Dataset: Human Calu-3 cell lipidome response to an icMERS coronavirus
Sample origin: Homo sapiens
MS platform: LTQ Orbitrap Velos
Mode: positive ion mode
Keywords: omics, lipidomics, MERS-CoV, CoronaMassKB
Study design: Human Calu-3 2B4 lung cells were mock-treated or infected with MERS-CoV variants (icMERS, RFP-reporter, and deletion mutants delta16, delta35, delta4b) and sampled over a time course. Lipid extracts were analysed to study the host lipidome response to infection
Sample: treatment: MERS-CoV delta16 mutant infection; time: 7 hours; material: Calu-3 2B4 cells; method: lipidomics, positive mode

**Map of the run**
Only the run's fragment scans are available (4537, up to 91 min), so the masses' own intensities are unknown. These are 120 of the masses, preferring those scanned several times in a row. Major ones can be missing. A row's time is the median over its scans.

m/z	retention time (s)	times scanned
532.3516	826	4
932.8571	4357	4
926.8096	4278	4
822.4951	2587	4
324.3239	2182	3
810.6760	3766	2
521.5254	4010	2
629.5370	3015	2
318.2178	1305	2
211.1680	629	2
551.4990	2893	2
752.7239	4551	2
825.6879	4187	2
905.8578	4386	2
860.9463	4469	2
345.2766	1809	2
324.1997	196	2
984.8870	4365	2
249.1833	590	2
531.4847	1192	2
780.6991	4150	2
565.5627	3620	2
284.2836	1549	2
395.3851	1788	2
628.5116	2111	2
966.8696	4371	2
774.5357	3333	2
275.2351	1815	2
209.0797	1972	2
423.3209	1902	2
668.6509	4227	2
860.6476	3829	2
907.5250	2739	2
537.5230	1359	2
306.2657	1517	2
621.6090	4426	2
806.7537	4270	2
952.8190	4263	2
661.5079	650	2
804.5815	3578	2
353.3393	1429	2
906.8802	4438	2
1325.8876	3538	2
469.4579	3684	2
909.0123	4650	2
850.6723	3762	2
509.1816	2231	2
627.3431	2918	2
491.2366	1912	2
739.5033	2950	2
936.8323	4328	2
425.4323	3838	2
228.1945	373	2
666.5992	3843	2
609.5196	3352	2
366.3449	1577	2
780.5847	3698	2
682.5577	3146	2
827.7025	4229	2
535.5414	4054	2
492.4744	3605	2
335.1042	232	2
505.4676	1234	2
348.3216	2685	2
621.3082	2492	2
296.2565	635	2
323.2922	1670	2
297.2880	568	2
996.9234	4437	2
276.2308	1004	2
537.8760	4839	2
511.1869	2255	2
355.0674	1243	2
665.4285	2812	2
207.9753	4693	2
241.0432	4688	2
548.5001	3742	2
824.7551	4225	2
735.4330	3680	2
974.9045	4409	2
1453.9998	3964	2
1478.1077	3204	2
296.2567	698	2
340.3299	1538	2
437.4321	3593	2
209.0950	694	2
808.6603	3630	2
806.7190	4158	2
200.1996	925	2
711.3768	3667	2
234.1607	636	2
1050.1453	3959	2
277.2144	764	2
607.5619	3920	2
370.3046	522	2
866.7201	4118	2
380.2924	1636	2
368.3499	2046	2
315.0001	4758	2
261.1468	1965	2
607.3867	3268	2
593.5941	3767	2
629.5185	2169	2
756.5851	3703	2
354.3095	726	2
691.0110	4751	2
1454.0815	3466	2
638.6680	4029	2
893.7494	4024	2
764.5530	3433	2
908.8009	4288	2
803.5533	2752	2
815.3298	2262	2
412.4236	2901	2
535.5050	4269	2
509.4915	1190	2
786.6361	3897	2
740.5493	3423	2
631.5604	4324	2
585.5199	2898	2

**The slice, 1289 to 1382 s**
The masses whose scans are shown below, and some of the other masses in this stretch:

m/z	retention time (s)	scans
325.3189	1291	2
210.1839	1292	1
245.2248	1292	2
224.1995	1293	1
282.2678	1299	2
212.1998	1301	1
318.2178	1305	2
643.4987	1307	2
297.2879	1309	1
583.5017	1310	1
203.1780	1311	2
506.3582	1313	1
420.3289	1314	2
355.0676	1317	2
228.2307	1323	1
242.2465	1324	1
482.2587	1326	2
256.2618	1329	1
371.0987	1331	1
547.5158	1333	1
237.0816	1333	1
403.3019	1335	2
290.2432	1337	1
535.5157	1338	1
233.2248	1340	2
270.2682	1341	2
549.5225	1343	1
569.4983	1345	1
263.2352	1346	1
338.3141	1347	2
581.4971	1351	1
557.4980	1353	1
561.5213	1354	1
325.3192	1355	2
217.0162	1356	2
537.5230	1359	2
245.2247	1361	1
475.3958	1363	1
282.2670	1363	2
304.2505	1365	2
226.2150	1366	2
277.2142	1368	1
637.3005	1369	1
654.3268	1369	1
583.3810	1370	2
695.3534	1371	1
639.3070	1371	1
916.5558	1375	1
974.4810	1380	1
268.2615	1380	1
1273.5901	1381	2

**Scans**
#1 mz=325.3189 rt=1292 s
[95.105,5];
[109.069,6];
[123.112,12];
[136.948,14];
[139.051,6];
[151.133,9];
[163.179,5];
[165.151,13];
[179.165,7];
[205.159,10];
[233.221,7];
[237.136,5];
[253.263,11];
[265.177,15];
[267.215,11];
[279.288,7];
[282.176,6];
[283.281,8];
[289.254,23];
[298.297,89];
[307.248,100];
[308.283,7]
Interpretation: Ion formula C20H41N2O+; adduct and structure open. This scan alone may not settle the call.

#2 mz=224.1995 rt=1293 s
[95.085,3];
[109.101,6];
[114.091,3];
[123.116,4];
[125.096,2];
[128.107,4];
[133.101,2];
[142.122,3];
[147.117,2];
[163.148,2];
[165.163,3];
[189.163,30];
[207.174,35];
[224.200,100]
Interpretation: A weak lead: FA 14:2 amide, C14H25NO, [M+H]+.
Peak formulas, by exact mass: 224.200 = precursor; 207.174 = C14H23O+ (loss of NH3); 189.163 = C14H21+ (loss of H2O + NH3); 165.163 = C12H21+ (loss of C2H5NO); 163.148 = C12H19+ (loss of C2H7NO); 147.117 = C11H15+; 142.122 = C8H16NO+ (loss of C6H10); 128.107 = C7H14NO+ (loss of C7H12); 125.096 = C8H13O+ (loss of C6H13N); 123.116 = C9H15+; 114.091 = C6H12NO+; 109.101 = C8H13+; 95.085 = C7H11+

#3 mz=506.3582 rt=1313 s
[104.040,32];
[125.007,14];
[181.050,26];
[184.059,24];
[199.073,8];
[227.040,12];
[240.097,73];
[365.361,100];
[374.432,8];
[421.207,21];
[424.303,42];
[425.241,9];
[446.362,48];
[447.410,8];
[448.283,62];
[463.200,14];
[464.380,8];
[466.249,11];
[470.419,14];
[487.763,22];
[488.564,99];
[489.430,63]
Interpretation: Tentative composition C26H53NO6P+. This scan alone may not settle the call.

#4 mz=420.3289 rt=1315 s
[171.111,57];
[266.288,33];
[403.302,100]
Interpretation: Tentative composition C22H46NO6+. This scan alone may not settle the call.

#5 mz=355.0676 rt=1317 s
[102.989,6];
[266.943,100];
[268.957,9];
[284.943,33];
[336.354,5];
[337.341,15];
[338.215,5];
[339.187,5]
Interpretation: Likely siloxane background ion. This scan alone may not settle the call.

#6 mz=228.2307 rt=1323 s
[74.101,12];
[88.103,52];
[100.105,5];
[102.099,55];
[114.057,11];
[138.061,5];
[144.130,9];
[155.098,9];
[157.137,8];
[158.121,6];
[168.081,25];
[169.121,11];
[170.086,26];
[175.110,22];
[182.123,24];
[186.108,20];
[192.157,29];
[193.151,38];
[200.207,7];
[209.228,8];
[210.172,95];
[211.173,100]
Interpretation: Tentative composition C14H30NO+. This scan alone may not settle the call. Some main peaks are unassigned, so the spectrum may be mixed.

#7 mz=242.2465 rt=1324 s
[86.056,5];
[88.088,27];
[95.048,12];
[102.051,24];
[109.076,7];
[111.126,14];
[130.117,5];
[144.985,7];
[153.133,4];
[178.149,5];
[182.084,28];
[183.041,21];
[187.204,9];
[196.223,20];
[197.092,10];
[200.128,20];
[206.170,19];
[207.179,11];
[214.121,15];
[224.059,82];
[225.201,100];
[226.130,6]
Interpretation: Tentative composition C15H32NO+. This scan alone may not settle the call. Some main peaks are unassigned, so the spectrum may be mixed.

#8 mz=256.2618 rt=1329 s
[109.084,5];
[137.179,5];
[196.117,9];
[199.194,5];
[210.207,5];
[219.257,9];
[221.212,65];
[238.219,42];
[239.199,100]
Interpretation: Tentative composition C16H34NO+. This scan alone may not settle the call. Some main peaks are unassigned, so the spectrum may be mixed.

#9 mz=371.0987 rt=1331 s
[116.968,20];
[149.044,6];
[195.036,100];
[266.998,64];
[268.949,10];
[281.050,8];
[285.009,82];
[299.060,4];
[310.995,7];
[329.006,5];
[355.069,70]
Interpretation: Likely siloxane background ion.

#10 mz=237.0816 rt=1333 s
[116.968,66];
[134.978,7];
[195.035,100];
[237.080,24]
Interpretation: Likely inorganic or metal-containing ion.

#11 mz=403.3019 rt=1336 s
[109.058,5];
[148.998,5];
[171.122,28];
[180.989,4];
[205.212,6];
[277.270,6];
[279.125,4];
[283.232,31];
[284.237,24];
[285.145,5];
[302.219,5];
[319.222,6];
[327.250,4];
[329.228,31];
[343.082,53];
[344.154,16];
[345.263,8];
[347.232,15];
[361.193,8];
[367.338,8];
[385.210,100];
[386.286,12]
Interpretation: Tentative composition C22H43O6+. This scan alone may not settle the call. Some main peaks are unassigned, so the spectrum may be mixed.

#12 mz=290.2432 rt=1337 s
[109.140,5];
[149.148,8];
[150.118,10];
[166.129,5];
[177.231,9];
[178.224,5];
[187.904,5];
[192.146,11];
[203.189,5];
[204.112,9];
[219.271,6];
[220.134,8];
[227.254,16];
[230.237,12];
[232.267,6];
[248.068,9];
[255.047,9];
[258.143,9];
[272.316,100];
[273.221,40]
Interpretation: Ion formula C17H33NNaO+; adduct and structure open. Another ion of the same compound would help confirm this.

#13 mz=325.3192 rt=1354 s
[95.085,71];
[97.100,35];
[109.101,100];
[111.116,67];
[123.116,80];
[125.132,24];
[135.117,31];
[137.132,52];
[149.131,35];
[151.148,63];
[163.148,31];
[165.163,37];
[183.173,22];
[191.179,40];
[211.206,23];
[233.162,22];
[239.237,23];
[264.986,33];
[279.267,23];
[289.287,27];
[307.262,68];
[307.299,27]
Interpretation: Tentative composition C20H41N2O+. This scan alone may not settle the call.
Peak formulas, by exact mass: 279.267 = C19H35O+ (loss of CH6N2); 239.237 = C16H31O+ (loss of C4H10N2); 211.206 = C14H27O+; 183.173 = C12H23O+; 165.163 = C12H21+; 163.148 = C12H19+; 151.148 = C11H19+; 149.131 = C11H17+; 137.132 = C10H17+; 135.117 = C10H15+; 125.132 = C9H17+; 123.116 = C9H15+; 111.116 = C8H15+; 109.101 = C8H13+; 97.100 = C7H13+; 95.085 = C7H11+

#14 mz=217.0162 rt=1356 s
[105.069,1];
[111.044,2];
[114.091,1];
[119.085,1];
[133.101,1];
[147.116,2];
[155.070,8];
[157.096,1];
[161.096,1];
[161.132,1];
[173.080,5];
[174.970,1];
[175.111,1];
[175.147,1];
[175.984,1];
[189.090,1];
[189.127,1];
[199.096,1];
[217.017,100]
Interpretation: Mass differences fit C3H6 to 174.970. By mass alone: 111.044 C6H7O2+. No confident formula. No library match.

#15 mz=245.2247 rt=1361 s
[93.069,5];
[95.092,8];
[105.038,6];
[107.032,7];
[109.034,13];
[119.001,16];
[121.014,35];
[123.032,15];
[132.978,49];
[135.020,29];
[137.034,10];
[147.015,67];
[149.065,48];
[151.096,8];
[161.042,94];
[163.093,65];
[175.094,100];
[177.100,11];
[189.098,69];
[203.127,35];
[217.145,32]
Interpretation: Ion formula C18H29+; adduct and structure open. This scan alone may not settle the call. Some main peaks are unassigned, so the spectrum may be mixed.

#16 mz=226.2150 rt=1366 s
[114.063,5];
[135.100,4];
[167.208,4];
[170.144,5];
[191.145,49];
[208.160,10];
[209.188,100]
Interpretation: Ion formula C14H28NO+; adduct and structure open. This scan alone may not settle the call.

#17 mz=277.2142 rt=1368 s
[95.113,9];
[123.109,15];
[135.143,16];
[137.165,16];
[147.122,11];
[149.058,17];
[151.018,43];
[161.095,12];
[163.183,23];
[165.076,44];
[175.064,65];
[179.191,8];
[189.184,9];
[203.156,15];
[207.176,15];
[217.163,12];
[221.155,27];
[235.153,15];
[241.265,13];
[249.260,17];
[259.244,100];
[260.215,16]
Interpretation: Tentative composition C18H29O2+. Some main peaks are unassigned, so the spectrum may be mixed.

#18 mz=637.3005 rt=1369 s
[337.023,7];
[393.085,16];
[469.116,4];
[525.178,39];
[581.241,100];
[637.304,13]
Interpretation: Tentative composition C33H51O8P2+. Another ion of the same compound would help confirm this.
Peak formulas, by exact mass: 637.304 = precursor; 581.241 = C29H43O8P2+ (loss of C4H8); 525.178 = C25H35O8P2+; 469.116 = C21H27O8P2+; 393.085 = C15H23O8P2+; 337.023 = C11H15O8P2+

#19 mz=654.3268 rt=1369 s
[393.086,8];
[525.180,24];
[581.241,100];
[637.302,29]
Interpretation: Tentative composition C33H54NO8P2+.
Structure candidates for C33H50O8P2 [M+NH4]+, most likely first: 33% CC(C)(C)c1ccc(OP2(=O)OCC3(CO2)COP(=O)(Oc2ccc(C(C)(C)C)cc2C(C)(C)C)OC3)c(C(C)(C)C)c1; 67% other
Peak formulas, by exact mass: 637.302 = C33H51O8P2+ (loss of NH3); 581.241 = C29H43O8P2+ (loss of C4H11N); 525.180 = C25H35O8P2+; 393.086 = C15H23O8P2+

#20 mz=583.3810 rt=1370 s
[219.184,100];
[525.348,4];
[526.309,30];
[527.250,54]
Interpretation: Tentatively CC(C)(C)c1cc(Cn2c(=O)[nH]c(=O)n(Cc3cc(C(C)(C)C)c(O)c(C(C)(C)C)c3)c2=O)cc(C(C)(C)C)c1O (C33H47N3O5, [M+NH4]+). Another ion of the same compound would help confirm this.
Peak formulas, by exact mass: 219.184 = C14H23N2+

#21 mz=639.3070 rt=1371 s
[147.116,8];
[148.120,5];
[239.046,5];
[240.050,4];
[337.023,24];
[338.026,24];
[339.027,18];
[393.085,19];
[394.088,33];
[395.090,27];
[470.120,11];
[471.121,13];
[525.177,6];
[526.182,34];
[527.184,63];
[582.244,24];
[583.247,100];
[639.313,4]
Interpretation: Mass differences fit C4H8 to 583.247. By mass alone: 147.116 C11H15+. No confident formula. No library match.

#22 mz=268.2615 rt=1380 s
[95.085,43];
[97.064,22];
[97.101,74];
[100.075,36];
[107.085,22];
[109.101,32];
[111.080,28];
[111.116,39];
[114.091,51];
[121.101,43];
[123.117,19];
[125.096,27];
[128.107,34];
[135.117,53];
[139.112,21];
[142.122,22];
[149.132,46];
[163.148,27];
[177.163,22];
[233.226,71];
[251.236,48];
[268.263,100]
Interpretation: Likely the lipid FA 17:1 amide (C17H33NO, [M+H]+).
Peak formulas, by exact mass: 268.263 = precursor; 251.236 = C17H31O+ (loss of NH3); 233.226 = C17H29+ (loss of H2O + NH3); 142.122 = C8H16NO+; 139.112 = C9H15O+; 135.117 = C10H15+; 128.107 = C7H14NO+; 125.096 = C8H13O+; 123.117 = C9H15+; 121.101 = C9H13+; 114.091 = C6H12NO+; 111.116 = C8H15+; 111.080 = C7H11O+; 109.101 = C8H13+; 107.085 = C8H11+; 100.075 = C5H10NO+; 97.101 = C7H13+; 97.064 = C6H9O+; 95.085 = C7H11+

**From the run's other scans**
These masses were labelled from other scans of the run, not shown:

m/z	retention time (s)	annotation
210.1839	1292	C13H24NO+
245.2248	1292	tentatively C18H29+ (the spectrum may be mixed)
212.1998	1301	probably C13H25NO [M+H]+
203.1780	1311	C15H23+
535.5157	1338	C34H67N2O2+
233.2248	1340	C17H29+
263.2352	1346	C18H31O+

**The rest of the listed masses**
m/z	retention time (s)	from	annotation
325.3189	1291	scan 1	probably C20H41N2O+
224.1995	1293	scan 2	tentatively FA 14:2 amide, C14H25NO [M+H]+
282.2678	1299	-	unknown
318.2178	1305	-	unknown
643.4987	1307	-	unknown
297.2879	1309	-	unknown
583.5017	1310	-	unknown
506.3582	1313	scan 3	tentatively C26H53NO6P+
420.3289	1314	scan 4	tentatively C22H46NO6+
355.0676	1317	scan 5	probably a siloxane background ion
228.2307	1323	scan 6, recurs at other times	tentatively C14H30NO+ (the spectrum may be mixed) (perhaps background, or a peak's tail)
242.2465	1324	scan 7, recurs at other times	tentatively C15H32NO+ (the spectrum may be mixed) (perhaps background, or a peak's tail)
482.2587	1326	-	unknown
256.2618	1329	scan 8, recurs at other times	tentatively C16H34NO+ (the spectrum may be mixed) (perhaps background, or a peak's tail)
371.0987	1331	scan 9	probably a siloxane background ion
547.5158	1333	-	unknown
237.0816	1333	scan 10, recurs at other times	probably an inorganic or metal-containing ion (perhaps background, or a peak's tail)
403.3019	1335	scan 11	tentatively C22H43O6+ (the spectrum may be mixed)
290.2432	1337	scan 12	probably C17H33NNaO+
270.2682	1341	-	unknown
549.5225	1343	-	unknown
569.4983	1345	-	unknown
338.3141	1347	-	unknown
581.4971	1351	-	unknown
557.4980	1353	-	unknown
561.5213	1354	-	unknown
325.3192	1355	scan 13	tentatively C20H41N2O+
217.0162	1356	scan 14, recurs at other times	unknown (perhaps background, or a peak's tail)
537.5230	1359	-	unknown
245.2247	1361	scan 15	probably C18H29+ (the spectrum may be mixed)
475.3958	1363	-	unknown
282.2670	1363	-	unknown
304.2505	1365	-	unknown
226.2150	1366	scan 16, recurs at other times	probably C14H28NO+ (perhaps background, or a peak's tail)
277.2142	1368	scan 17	tentatively C18H29O2+ (the spectrum may be mixed)
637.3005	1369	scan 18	tentatively C33H51O8P2+
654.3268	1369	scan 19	tentatively C33H54NO8P2+
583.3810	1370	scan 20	tentatively CC(C)(C)c1cc(Cn2c(=O)[nH]c(=O)n(Cc3cc(C(C)(C)C)c(O)c(C(C)(C)C)c3)c2=O)cc(C(C)(C)C)c1O, C33H47N3O5 [M+NH4]+, usually a lab contaminant
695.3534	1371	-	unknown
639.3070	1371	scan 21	unknown
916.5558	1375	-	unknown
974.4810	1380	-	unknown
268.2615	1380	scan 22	likely FA 17:1 amide, C17H33NO [M+H]+, usually a lab contaminant
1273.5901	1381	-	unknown